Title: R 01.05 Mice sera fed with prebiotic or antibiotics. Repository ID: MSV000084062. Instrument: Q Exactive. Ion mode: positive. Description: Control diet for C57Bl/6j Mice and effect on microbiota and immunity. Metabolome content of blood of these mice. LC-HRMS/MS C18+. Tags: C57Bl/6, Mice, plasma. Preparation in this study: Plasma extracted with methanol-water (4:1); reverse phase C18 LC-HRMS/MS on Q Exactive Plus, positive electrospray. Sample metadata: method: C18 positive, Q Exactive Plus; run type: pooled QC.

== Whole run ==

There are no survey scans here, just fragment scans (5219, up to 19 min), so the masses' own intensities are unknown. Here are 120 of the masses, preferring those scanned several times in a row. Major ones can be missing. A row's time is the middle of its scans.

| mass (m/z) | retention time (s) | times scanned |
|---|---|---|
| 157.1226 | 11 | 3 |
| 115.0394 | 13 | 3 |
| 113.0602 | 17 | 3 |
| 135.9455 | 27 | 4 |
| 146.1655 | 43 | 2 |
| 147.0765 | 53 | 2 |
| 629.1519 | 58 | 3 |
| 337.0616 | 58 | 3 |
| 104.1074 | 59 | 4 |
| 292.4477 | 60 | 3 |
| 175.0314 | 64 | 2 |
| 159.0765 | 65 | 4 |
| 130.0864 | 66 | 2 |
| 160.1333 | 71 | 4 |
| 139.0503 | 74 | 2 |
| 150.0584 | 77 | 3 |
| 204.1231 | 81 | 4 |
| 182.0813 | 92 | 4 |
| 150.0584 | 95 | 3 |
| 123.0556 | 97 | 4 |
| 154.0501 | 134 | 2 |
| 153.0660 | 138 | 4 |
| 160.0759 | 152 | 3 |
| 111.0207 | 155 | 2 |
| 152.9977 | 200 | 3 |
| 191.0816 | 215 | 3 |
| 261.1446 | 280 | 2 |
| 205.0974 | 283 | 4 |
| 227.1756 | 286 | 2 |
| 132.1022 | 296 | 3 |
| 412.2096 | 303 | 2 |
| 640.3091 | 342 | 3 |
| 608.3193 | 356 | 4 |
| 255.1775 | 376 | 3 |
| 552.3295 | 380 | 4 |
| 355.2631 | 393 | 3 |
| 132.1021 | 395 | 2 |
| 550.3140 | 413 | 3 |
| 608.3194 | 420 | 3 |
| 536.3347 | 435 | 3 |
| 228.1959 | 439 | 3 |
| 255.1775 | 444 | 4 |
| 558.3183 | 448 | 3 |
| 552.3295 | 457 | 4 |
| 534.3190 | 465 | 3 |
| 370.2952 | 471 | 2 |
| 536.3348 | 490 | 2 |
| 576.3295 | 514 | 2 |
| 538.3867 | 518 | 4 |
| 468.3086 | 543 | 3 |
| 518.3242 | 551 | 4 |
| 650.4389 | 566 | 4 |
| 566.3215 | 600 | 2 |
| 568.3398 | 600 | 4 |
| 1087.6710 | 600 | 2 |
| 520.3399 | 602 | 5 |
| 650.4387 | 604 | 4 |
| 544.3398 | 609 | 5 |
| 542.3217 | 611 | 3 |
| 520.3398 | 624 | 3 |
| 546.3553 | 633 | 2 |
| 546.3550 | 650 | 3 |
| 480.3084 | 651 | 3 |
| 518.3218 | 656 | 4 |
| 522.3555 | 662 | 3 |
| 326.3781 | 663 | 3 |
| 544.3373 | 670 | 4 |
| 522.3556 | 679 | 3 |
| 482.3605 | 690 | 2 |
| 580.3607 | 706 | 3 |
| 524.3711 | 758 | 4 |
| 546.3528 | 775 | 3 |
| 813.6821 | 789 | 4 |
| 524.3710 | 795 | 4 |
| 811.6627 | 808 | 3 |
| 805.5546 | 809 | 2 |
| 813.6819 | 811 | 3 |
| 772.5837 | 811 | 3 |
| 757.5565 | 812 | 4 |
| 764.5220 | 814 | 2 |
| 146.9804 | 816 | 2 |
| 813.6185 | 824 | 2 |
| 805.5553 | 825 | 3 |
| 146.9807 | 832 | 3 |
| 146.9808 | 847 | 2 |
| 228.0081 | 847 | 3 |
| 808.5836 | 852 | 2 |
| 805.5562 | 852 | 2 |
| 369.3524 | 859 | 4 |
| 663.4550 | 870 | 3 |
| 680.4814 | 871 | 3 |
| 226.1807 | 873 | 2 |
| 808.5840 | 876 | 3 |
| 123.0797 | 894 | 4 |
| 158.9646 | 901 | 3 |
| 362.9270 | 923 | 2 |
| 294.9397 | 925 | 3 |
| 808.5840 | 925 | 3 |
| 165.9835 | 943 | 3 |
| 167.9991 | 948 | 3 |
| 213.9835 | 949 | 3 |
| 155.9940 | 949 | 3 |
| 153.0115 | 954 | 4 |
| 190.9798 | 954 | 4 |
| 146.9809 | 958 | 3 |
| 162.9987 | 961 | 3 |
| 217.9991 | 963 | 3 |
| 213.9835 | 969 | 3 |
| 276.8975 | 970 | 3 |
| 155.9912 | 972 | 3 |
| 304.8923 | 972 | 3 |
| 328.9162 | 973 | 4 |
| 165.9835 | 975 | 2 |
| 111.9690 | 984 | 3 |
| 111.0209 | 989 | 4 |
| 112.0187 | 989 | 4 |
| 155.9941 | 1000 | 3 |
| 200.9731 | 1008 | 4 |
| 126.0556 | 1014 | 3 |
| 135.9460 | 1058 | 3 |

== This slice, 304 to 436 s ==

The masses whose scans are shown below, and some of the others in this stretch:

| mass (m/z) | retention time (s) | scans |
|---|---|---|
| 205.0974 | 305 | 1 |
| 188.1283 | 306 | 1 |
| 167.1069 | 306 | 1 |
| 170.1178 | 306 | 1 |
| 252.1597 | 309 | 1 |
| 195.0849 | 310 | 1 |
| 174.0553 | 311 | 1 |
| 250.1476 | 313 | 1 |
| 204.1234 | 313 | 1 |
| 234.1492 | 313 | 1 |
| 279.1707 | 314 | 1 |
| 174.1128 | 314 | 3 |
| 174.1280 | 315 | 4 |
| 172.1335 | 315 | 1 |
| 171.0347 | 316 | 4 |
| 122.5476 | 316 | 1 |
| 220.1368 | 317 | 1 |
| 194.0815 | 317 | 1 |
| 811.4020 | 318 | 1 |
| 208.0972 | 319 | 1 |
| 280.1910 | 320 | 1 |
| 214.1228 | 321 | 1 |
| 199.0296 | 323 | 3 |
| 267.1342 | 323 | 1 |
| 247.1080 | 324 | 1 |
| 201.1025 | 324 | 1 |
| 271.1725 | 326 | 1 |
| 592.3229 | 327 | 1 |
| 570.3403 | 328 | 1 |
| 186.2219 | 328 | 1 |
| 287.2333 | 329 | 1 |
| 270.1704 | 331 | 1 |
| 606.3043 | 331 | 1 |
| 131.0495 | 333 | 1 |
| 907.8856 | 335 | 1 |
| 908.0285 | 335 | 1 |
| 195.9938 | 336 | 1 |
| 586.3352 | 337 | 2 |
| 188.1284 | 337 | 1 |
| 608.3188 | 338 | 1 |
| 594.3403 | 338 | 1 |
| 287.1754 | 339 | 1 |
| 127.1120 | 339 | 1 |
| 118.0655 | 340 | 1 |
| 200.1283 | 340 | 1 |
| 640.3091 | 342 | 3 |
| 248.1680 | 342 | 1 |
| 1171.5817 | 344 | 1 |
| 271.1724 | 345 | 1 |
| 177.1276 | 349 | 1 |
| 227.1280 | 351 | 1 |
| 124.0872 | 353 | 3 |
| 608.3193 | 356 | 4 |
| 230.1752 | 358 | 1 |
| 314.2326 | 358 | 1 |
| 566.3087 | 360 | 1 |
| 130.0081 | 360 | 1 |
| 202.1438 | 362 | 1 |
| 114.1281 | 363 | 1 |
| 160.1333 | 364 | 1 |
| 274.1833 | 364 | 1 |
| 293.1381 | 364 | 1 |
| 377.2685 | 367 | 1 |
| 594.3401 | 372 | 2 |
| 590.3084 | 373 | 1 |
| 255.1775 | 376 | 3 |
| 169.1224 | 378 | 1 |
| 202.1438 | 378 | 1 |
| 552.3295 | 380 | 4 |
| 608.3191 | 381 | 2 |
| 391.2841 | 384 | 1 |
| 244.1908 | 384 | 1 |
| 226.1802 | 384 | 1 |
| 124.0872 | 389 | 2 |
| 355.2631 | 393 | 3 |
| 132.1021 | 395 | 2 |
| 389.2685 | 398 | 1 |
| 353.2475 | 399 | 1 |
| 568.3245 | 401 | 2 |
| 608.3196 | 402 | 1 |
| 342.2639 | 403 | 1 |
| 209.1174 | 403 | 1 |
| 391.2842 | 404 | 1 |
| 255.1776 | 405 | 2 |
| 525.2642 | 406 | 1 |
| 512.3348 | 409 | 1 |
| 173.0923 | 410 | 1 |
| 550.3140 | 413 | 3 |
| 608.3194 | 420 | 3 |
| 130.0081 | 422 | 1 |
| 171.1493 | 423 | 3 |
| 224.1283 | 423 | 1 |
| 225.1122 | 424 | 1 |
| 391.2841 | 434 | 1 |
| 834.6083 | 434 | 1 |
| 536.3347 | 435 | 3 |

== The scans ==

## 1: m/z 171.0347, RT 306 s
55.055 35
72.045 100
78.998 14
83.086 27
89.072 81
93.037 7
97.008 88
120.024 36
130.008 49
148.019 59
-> Low-mass fragments fit 55.055 C4H7+. Formula: undetermined. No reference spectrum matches.

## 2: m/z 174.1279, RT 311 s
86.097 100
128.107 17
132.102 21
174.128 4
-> Composition C12H16N+; not identified further. This scan alone may not settle the call.
Assigned peaks:
  86.097 C5H12N+ (C7H4 lost)
  174.128 C12H16N+ (precursor)
Structure candidates for C12H15N [M+H]+, most likely first:
  2,2,4-Trimethyl-1,2-dihydroquinoline, CC1=CC(C)(C)Nc2ccccc21 (0.17)
  other (0.83)

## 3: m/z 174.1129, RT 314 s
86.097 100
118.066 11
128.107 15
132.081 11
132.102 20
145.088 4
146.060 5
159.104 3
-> Tentatively N-acetyl-l-leucine, CC(=O)NC(CC(C)C)C(=O)O or a related isomer (C8H15NO3, [M+H]+).
Assigned peaks:
  86.097 C5H12N+ (C3H4O3 lost)
  128.107 C7H14NO+ (CH2O2 lost)
  132.102 C6H14NO2+ (C2H2O lost)

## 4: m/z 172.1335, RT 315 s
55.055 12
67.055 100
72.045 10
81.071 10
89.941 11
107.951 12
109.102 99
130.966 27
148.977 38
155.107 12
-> Likely formula C9H14O2 ([M+NH4]+, ion C9H18NO2+).
Assigned peaks:
  55.055 C4H7+
  67.055 C5H7+
  81.071 C6H9+ (C3H9NO2 lost)
  109.102 C8H13+ (CH5NO2 lost)
  155.107 C9H15O2+ (NH3 lost)

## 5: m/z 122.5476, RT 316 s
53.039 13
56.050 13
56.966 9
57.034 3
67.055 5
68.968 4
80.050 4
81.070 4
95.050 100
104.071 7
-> Formula: undetermined. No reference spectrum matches.

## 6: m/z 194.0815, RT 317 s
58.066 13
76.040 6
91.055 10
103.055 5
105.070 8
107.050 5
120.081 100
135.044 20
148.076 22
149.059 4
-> Tentatively Phenylacetylglycine, O=C(O)CNC(=O)Cc1ccccc1 (C10H11NO3, [M+H]+).
Assigned peaks:
  58.066 C3H8N+
  76.040 C2H6NO2+
  91.055 C7H7+
  103.055 C8H7+ (C2H5NO3 lost)
  105.070 C8H9+ (C2H3NO3 lost)
  107.050 C7H7O+ (C3H5NO2 lost)
  120.081 C8H10N+ (C2H2O3 lost)
  135.044 C8H7O2+ (C2H5NO lost)
  148.076 C9H10NO+ (CH2O2 lost)
Structure candidates for C10H11NO3 [M+H]+, most likely first:
  Phenylacetylglycine, O=C(O)CNC(=O)Cc1ccccc1 (0.62)
  N-Formyl-phenylalanine, O=CNC(Cc1ccccc1)C(=O)O (0.08)
  other (0.30)

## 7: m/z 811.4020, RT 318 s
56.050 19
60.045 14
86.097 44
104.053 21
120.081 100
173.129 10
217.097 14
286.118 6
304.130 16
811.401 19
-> Ion formula probably C36H59N8O11S+.
Assigned peaks:
  56.050 C3H6N+
  60.045 C2H6NO+
  86.097 C5H12N+
  104.053 C4H10NS+
  120.081 C8H10N+
  173.129 C8H17N2O2+
  217.097 C12H13N2O2+
  811.401 C36H59N8O11S+ (precursor)

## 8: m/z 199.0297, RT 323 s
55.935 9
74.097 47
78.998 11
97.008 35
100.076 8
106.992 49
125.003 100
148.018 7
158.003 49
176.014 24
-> Formula: undetermined. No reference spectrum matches.

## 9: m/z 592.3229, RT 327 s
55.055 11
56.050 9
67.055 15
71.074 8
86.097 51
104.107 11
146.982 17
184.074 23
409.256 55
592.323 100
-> A weak lead: PC 18:0;O2, C26H52NO10P, [M+Na]+.
Assigned peaks:
  55.055 C4H7+
  56.050 C3H6N+
  67.055 C5H7+
  86.097 C5H12N+
  104.107 C5H14NO+
  146.982 C2H5NaO4P+
  409.256 C21H38NaO6+
  592.323 C26H52NNaO10P+ (precursor)

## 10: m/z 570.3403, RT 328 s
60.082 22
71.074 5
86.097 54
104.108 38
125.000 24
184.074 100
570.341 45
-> Appears at about the same time as scan 9, and the two masses fit one molecule, C26H52NO10P, as [M+Na]+ there and [M+H]+ here. A weak lead: LPC 18:1;O3, C26H52NO10P, [M+H]+. This ion alone may not settle the call.
Assigned peaks:
  60.082 C3H10N+
  86.097 C5H12N+
  104.108 C5H14NO+
  125.000 C2H6O4P+
  184.074 C5H15NO4P+
  570.341 C26H53NO10P+ (precursor)

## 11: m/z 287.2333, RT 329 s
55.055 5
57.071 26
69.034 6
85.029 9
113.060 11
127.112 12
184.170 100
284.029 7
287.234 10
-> Likely carboxymethyl-dimethyl-[3-(octanoylamino)propyl]azanium, CCCCCCCC(=O)NCCC[N+](C)(C)CC(=O)[O-] (C15H30N2O3, [M+H]+).
Assigned peaks:
  55.055 C4H7+
  57.071 C4H9+
  69.034 C4H5O+
  85.029 C4H5O2+
  113.060 C6H9O2+
  127.112 C8H15O+
  184.170 C11H22NO+
  287.234 C15H31N2O3+ (precursor)
Structure candidates for C15H30N2O3 [M+H]+, most likely first:
  carboxymethyl-dimethyl-[3-(octanoylamino)propyl]azanium, CCCCCCCC(=O)NCCC[N+](C)(C)CC(=O)[O-] (0.71)
  other (0.29)

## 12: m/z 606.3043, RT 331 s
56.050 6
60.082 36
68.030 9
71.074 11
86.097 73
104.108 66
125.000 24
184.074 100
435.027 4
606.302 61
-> Low-mass fragments fit 104.108 C5H14NO+, 86.097 C5H12N+, 60.082 C3H10N+, 56.050 C3H6N+. Tentative formulas, best first: C33H45NNaO8+, score 0.35. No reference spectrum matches.

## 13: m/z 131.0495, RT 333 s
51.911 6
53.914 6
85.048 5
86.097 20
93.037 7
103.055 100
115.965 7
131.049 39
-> Mass differences fit CO to 103.055. Low-mass fragments fit 103.055 C8H7+. Formula: undetermined. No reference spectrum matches.

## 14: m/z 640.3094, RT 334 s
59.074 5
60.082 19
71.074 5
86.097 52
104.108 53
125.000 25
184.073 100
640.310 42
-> Low-mass fragments fit 104.108 C5H14NO+, 86.097 C5H12N+, 60.082 C3H10N+. Tentative formulas, best first: C33H47NNaO10+, score 0.35. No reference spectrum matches.

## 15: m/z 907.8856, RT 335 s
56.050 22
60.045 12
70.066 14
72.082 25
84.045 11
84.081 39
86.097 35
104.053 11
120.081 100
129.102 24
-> Low-mass fragments fit 120.081 C8H10N+, 86.097 C5H12N+, 84.081 C5H10N+, 84.045 C4H6NO+, 72.082 C4H10N+, 70.066 C4H8N+, 60.045 C2H6NO+, 56.050 C3H6N+. Formula: undetermined. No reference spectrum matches.

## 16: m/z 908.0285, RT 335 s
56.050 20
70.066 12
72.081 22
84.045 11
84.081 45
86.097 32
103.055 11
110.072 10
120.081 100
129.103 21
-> Low-mass fragments fit 120.081 C8H10N+, 110.072 C5H8N3+, 103.055 C8H7+, 86.097 C5H12N+, 84.081 C5H10N+, 84.045 C4H6NO+, 72.081 C4H10N+, 70.066 C4H8N+, 56.050 C3H6N+. Formula: undetermined. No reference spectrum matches.

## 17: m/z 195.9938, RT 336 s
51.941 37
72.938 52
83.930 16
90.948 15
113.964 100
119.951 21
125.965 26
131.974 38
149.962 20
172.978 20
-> Likely inorganic or metal-containing ion.

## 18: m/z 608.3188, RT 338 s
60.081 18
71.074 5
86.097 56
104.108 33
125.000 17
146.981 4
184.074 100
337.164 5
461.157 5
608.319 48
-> Low-mass fragments fit 104.108 C5H14NO+, 86.097 C5H12N+, 60.081 C3H10N+. Tentative formulas, best first: C33H47NNaO8+, score 0.31. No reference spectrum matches.

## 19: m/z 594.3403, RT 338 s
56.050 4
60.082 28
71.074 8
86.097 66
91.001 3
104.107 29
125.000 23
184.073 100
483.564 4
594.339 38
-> Tentative formulas, best first: C28H53NO10P+, score 0.61; C33H49NNaO7+, score 0.31. If right, neutral C28H52NO10P, [M+H]+. Assuming C28H53NO10P+: fragments: 184.073 C5H15NO4P+, 125.000 C2H6O4P+, 104.107 C5H14NO+, 86.097 C5H12N+, 60.082 C3H10N+. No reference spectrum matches.

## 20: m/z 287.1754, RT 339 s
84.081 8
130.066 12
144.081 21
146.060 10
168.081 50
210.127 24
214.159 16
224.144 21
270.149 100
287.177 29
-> Composition C17H23N2O2+; not identified further.

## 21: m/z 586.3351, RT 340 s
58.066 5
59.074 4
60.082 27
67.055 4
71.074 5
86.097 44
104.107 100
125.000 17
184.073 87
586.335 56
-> Ion formula probably C26H53NO11P+. This ion alone may not settle the call.
Assigned peaks:
  58.066 C3H8N+
  60.082 C3H10N+
  67.055 C5H7+
  86.097 C5H12N+
  104.107 C5H14NO+
  125.000 C2H6O4P+
  184.073 C5H15NO4P+
  586.335 C26H53NO11P+ (precursor)

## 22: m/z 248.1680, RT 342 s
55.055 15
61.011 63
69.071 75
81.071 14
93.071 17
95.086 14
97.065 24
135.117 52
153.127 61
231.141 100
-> Composition C12H26NO2S+; not identified further.
Assigned peaks:
  55.055 C4H7+
  61.011 C2H5S+
  69.071 C5H9+
  81.071 C6H9+
  93.071 C7H9+
  95.086 C7H11+
  97.065 C6H9O+
  135.117 C10H15+
  153.127 C10H17O+

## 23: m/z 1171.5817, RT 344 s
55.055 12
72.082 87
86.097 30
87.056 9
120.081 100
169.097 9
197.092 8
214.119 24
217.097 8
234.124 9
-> Low-mass fragments fit 120.081 C8H10N+, 87.056 C3H7N2O+, 86.097 C5H12N+, 72.082 C4H10N+, 55.055 C4H7+. Formula: undetermined. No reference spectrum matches.

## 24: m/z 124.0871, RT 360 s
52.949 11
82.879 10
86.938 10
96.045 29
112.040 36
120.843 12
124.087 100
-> Ion formula probably C6H10N3+.

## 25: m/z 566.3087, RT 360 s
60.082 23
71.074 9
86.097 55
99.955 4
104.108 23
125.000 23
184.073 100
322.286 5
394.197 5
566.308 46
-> Low-mass fragments fit 104.108 C5H14NO+, 86.097 C5H12N+, 60.082 C3H10N+. Tentative formulas, best first: C31H45NNaO7+, score 0.24. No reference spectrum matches.

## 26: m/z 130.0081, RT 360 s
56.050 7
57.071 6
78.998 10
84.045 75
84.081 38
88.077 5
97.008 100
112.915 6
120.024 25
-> Reads as aluminium adduct ion (AlC3H5NO3+).

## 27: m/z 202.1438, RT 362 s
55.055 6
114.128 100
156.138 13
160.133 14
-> Likely N-Acetylaminooctanoic acid, CCCCCCC(NC(C)=O)C(=O)O (C10H19NO3, [M+H]+).
Assigned peaks:
  55.055 C4H7+
  114.128 C7H16N+ (C3H4O3 lost)
  156.138 C9H18NO+ (CH2O2 lost)
  160.133 C8H18NO2+ (C2H2O lost)
Structure candidates for C10H19NO3 [M+H]+, most likely first:
  N-Acetylaminooctanoic acid, CCCCCCC(NC(C)=O)C(=O)O (0.73)
  other (0.27)

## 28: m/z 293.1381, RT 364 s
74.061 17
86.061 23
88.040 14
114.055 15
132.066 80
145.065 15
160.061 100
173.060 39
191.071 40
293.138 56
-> Ion formula probably C16H21O5+. This spectrum alone may not be enough to confirm it. Much of the strong signal is not assigned to this ion.

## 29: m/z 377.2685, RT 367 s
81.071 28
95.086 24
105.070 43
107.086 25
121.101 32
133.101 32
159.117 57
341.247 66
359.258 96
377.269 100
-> Likely formula C23H36O4 ([M+H]+, ion C23H37O4+).
Assigned peaks:
  81.071 C6H9+
  95.086 C7H11+
  105.070 C8H9+
  107.086 C8H11+
  121.101 C9H13+
  133.101 C10H13+
  159.117 C12H15+
  377.269 C23H37O4+ (precursor)
Structure candidates for C23H36O4 [M+H]+, most likely first:
  CC(CC(=O)O)C1CCC2C3CC(O)C4CC(=O)CCC4(C)C3CCC12C (0.12)
  Nor-3k, 7a-COOH, CC(CC(=O)O)C1CCC2C3C(O)CC4CC(=O)CCC4(C)C3CCC12C (0.04)
  CC(CC(=O)O)C1CCC2C3C=CC4CC(O)CCC4(C)C3CC(O)C12C (0.04)
  other (0.80)

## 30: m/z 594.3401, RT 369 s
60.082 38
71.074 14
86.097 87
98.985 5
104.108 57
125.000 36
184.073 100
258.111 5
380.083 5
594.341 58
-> Tentative formulas, best first: C28H53NO10P+, score 0.62; C33H49NNaO7+, score 0.31. If right, neutral C28H52NO10P, [M+H]+. Assuming C28H53NO10P+: assigned product ions: 258.111 C8H21NO6P+, 184.073 C5H15NO4P+, 125.000 C2H6O4P+, 104.108 C5H14NO+, 98.985 H4O4P+, 86.097 C5H12N+, 60.082 C3H10N+. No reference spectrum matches.

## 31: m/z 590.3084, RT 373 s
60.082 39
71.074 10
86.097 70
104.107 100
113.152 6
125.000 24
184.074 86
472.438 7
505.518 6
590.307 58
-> Tentative formulas, best first: C28H49NO10P+, score 0.51; C33H45NNaO7+, score 0.31. If right, neutral C28H48NO10P, [M+H]+. Assuming C28H49NO10P+: peaks explained: 184.074 C5H15NO4P+, 125.000 C2H6O4P+, 104.107 C5H14NO+, 86.097 C5H12N+, 60.082 C3H10N+. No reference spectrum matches.

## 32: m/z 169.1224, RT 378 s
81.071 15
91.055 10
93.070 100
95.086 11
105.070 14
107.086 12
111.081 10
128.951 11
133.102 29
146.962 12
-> Likely formula C10H16O2 ([M+H]+, ion C10H17O2+).
Assigned peaks:
  81.071 C6H9+ (C4H8O2 lost)
  91.055 C7H7+
  93.070 C7H9+ (C3H8O2 lost)
  95.086 C7H11+ (C3H6O2 lost)
  105.070 C8H9+
  107.086 C8H11+ (C2H6O2 lost)
  111.081 C7H11O+ (C3H6O lost)
  133.102 C10H13+ (2 H2O lost)

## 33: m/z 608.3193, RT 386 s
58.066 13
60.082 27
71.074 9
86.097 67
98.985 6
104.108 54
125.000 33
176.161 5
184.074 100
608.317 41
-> Ion formula probably C28H51NO11P+. This ion alone may not settle the call.
Assigned peaks:
  58.066 C3H8N+
  60.082 C3H10N+
  86.097 C5H12N+
  98.985 H4O4P+
  104.108 C5H14NO+
  125.000 C2H6O4P+
  184.074 C5H15NO4P+
  608.317 C28H51NO11P+ (precursor)

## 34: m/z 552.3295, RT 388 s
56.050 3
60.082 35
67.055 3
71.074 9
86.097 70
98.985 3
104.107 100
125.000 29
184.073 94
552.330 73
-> A weak lead: LPC 18:2;O2, C26H50NO9P, [M+H]+.
Assigned peaks:
  60.082 C3H10N+
  86.097 C5H12N+
  104.107 C5H14NO+
  125.000 C2H6O4P+
  184.073 C5H15NO4P+
  552.330 C26H51NO9P+ (precursor)

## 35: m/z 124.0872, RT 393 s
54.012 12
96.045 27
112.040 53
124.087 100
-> Ion formula probably C6H10N3+.

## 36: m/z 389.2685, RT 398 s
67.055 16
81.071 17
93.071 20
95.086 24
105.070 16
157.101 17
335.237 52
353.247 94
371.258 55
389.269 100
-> Composition C24H37O4+; not identified further. Likely class: Steroids and steroid derivatives.
Assigned peaks:
  67.055 C5H7+
  81.071 C6H9+
  93.071 C7H9+
  95.086 C7H11+
  105.070 C8H9+
  157.101 C12H13+
  371.258 C24H35O3+ (H2O lost)
  389.269 C24H37O4+ (precursor)

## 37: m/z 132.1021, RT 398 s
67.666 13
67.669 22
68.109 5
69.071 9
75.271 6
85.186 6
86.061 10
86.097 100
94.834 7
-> Tentatively Isoleucine, CCC(C)C(N)C(=O)O or a related isomer (C6H13NO2, [M+H]+). Likely class: Carboxylic acids and derivatives.
Assigned peaks:
  69.071 C5H9+ (CH5NO2 lost)
  86.061 C4H8NO+ (C2H6O lost)
  86.097 C5H12N+ (CH2O2 lost)

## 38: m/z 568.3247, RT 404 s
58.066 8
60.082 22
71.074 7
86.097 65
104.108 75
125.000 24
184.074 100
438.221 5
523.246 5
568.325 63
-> A weak lead: PC 18:1;O2, C26H50NO10P, [M+H]+.
Assigned peaks:
  58.066 C3H8N+
  60.082 C3H10N+
  86.097 C5H12N+
  104.108 C5H14NO+
  125.000 C2H6O4P+
  184.074 C5H15NO4P+
  568.325 C26H51NO10P+ (precursor)

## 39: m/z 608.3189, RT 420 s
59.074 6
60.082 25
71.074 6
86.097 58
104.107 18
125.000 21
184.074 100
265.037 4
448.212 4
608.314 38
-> Tentative formulas, best first: C28H51NO11P+, score 0.53; C33H47NNaO8+, score 0.34. If right, neutral C28H50NO11P, [M+H]+. Assuming C28H51NO11P+: assigned product ions: 448.212 C20H35NO8P+, 184.074 C5H15NO4P+, 125.000 C2H6O4P+, 104.107 C5H14NO+, 86.097 C5H12N+, 60.082 C3H10N+. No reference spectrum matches.

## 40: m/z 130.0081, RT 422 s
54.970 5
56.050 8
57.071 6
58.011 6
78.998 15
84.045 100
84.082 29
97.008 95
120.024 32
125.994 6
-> Reads as aluminium adduct ion (AlC3H5NO3+).

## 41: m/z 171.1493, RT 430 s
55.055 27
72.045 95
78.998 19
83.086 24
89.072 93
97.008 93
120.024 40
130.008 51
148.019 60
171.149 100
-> Likely formula C9H18N2O ([M+H]+, ion C9H19N2O+).

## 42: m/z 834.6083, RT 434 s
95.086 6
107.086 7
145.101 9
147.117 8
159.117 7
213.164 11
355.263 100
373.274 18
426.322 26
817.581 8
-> Tentatively cholic acid, CC(CCC(=O)O)C1CCC2C3C(O)CC4CC(O)CCC4(C)C3CC(O)C12C (C24H40O5, [2M+NH4]+). This ion alone may not settle the call.
Assigned peaks:
  95.086 C7H11+
  107.086 C8H11+
  145.101 C11H13+
  147.117 C11H15+
  159.117 C12H15+
  213.164 C16H21+
  355.263 C24H35O2+
  426.322 C24H44NO5+

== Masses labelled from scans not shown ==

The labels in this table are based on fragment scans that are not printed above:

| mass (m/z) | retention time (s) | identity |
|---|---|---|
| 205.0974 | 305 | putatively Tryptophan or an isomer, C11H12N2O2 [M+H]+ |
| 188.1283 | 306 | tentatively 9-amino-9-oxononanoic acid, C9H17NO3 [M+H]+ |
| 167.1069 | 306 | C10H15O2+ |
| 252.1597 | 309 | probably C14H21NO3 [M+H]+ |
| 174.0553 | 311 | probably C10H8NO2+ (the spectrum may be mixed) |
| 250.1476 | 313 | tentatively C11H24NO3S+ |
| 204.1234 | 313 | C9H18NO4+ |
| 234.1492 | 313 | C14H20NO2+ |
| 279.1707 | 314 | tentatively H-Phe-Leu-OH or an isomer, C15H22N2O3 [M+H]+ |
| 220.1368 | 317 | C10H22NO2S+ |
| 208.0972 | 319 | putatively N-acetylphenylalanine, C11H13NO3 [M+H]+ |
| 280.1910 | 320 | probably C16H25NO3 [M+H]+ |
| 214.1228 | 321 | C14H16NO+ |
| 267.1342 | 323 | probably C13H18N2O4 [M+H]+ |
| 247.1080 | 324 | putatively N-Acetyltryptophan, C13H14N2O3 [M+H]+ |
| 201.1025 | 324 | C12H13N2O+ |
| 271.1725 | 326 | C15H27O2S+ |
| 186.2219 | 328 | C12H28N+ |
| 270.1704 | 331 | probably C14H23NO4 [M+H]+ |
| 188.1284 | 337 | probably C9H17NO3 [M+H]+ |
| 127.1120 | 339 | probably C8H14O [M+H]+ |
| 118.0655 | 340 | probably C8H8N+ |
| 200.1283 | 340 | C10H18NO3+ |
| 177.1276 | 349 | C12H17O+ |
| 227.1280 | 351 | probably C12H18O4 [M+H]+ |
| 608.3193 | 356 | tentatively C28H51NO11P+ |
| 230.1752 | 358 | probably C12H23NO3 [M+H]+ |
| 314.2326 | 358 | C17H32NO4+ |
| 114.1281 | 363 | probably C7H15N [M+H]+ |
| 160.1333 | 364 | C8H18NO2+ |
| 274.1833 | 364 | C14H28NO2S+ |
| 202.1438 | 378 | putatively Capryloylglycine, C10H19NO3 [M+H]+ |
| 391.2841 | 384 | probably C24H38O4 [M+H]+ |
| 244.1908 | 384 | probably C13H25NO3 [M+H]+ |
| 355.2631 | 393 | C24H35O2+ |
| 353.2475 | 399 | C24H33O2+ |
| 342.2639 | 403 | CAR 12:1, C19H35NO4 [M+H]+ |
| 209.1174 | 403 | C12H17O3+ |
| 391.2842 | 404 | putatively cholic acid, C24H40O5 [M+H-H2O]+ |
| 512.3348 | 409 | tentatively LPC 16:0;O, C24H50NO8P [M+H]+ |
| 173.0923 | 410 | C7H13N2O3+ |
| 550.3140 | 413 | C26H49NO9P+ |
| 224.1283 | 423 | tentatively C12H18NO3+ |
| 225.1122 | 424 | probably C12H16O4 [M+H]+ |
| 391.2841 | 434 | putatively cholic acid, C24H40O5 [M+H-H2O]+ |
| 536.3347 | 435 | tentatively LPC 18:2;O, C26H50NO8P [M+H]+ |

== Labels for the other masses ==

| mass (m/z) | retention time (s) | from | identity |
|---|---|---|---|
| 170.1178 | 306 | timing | probably [M+H-H2O]+ of the molecule that gives 188.1283 (tentatively 9-amino-9-oxononanoic acid) |
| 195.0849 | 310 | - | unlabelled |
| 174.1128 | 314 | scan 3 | tentatively N-acetyl-l-leucine or an isomer, C8H15NO3 [M+H]+ |
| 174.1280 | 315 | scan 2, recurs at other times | probably C12H16N+ (perhaps background, or a peak's tail) |
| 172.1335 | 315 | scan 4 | probably C9H14O2 [M+NH4]+ |
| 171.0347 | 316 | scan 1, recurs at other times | unlabelled (perhaps background, or a peak's tail) |
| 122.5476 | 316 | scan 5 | unlabelled |
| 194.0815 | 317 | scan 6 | tentatively Phenylacetylglycine, C10H11NO3 [M+H]+ |
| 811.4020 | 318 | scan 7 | tentatively C36H59N8O11S+ |
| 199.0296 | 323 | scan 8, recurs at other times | unlabelled (perhaps background, or a peak's tail) |
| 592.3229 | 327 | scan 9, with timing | probably [M+Na]+ of the molecule that gives 570.3403 (tentatively LPC 18:1;O3) |
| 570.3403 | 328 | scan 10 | tentatively LPC 18:1;O3, C26H52NO10P [M+H]+ |
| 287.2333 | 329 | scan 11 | likely carboxymethyl-dimethyl-[3-(octanoylamino)propyl]azanium, C15H30N2O3 [M+H]+, usually a lab contaminant |
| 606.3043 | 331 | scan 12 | unlabelled |
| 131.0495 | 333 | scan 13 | unlabelled |
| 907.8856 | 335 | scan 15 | unlabelled |
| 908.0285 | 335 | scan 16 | unlabelled |
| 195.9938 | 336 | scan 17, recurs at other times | probably an inorganic or metal-containing ion (perhaps background, or a peak's tail) |
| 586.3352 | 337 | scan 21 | tentatively C26H53NO11P+ |
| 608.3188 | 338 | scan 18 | unlabelled |
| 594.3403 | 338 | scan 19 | unlabelled |
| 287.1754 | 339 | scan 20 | probably C17H23N2O2+ |
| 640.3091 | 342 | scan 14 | unlabelled |
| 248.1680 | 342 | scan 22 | C12H26NO2S+ |
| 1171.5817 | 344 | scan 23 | unlabelled |
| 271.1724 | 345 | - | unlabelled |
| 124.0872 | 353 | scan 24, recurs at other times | tentatively C6H10N3+ (perhaps background, or a peak's tail) |
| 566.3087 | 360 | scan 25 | unlabelled |
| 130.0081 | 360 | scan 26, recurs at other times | probably an aluminium adduct ion (perhaps background, or a peak's tail) |
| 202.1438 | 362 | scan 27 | likely N-Acetylaminooctanoic acid, C10H19NO3 [M+H]+ |
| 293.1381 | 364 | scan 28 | tentatively C16H21O5+ (the spectrum may be mixed) |
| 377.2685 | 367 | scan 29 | probably C23H36O4 [M+H]+ |
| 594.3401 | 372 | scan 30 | unlabelled |
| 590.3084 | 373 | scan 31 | unlabelled |
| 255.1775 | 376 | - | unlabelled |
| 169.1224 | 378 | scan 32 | probably C10H16O2 [M+H]+ |
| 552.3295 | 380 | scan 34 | tentatively LPC 18:2;O2, C26H50NO9P [M+H]+ |
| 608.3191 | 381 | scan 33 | tentatively C28H51NO11P+ |
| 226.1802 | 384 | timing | probably [M+H-H2O]+ of the molecule that gives 244.1908 (C13H25NO3) |
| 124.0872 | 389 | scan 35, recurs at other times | tentatively C6H10N3+ (perhaps background, or a peak's tail) |
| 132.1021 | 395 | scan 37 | tentatively Isoleucine or an isomer, C6H13NO2 [M+H]+ |
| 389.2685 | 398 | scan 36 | C24H37O4+ |
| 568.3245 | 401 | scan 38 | tentatively PC 18:1;O2, C26H50NO10P [M+H]+ |
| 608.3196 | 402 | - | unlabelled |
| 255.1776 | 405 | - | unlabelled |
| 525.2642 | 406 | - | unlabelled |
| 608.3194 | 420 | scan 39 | unlabelled |
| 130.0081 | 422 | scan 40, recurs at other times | probably an aluminium adduct ion (perhaps background, or a peak's tail) |
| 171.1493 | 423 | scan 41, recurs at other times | probably C9H18N2O [M+H]+ (perhaps background, or a peak's tail) |
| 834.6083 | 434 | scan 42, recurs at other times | tentatively cholic acid, C24H40O5 [2M+NH4]+ (perhaps background, or a peak's tail) |

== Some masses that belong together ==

- At 306 s, 2 masses probably come from one molecule, tentatively 9-amino-9-oxononanoic acid (C9H17NO3): 188.1283 [M+H]+ and 170.1178 [M+H-H2O]+.
- At 328 s, 2 masses probably come from one molecule, tentatively LPC 18:1;O3 (C26H52NO10P): 570.3403 [M+H]+ and 592.3229 [M+Na]+.
- At 384 s, 2 masses probably come from one molecule, C13H25NO3: 244.1908 [M+H]+ and 226.1802 [M+H-H2O]+.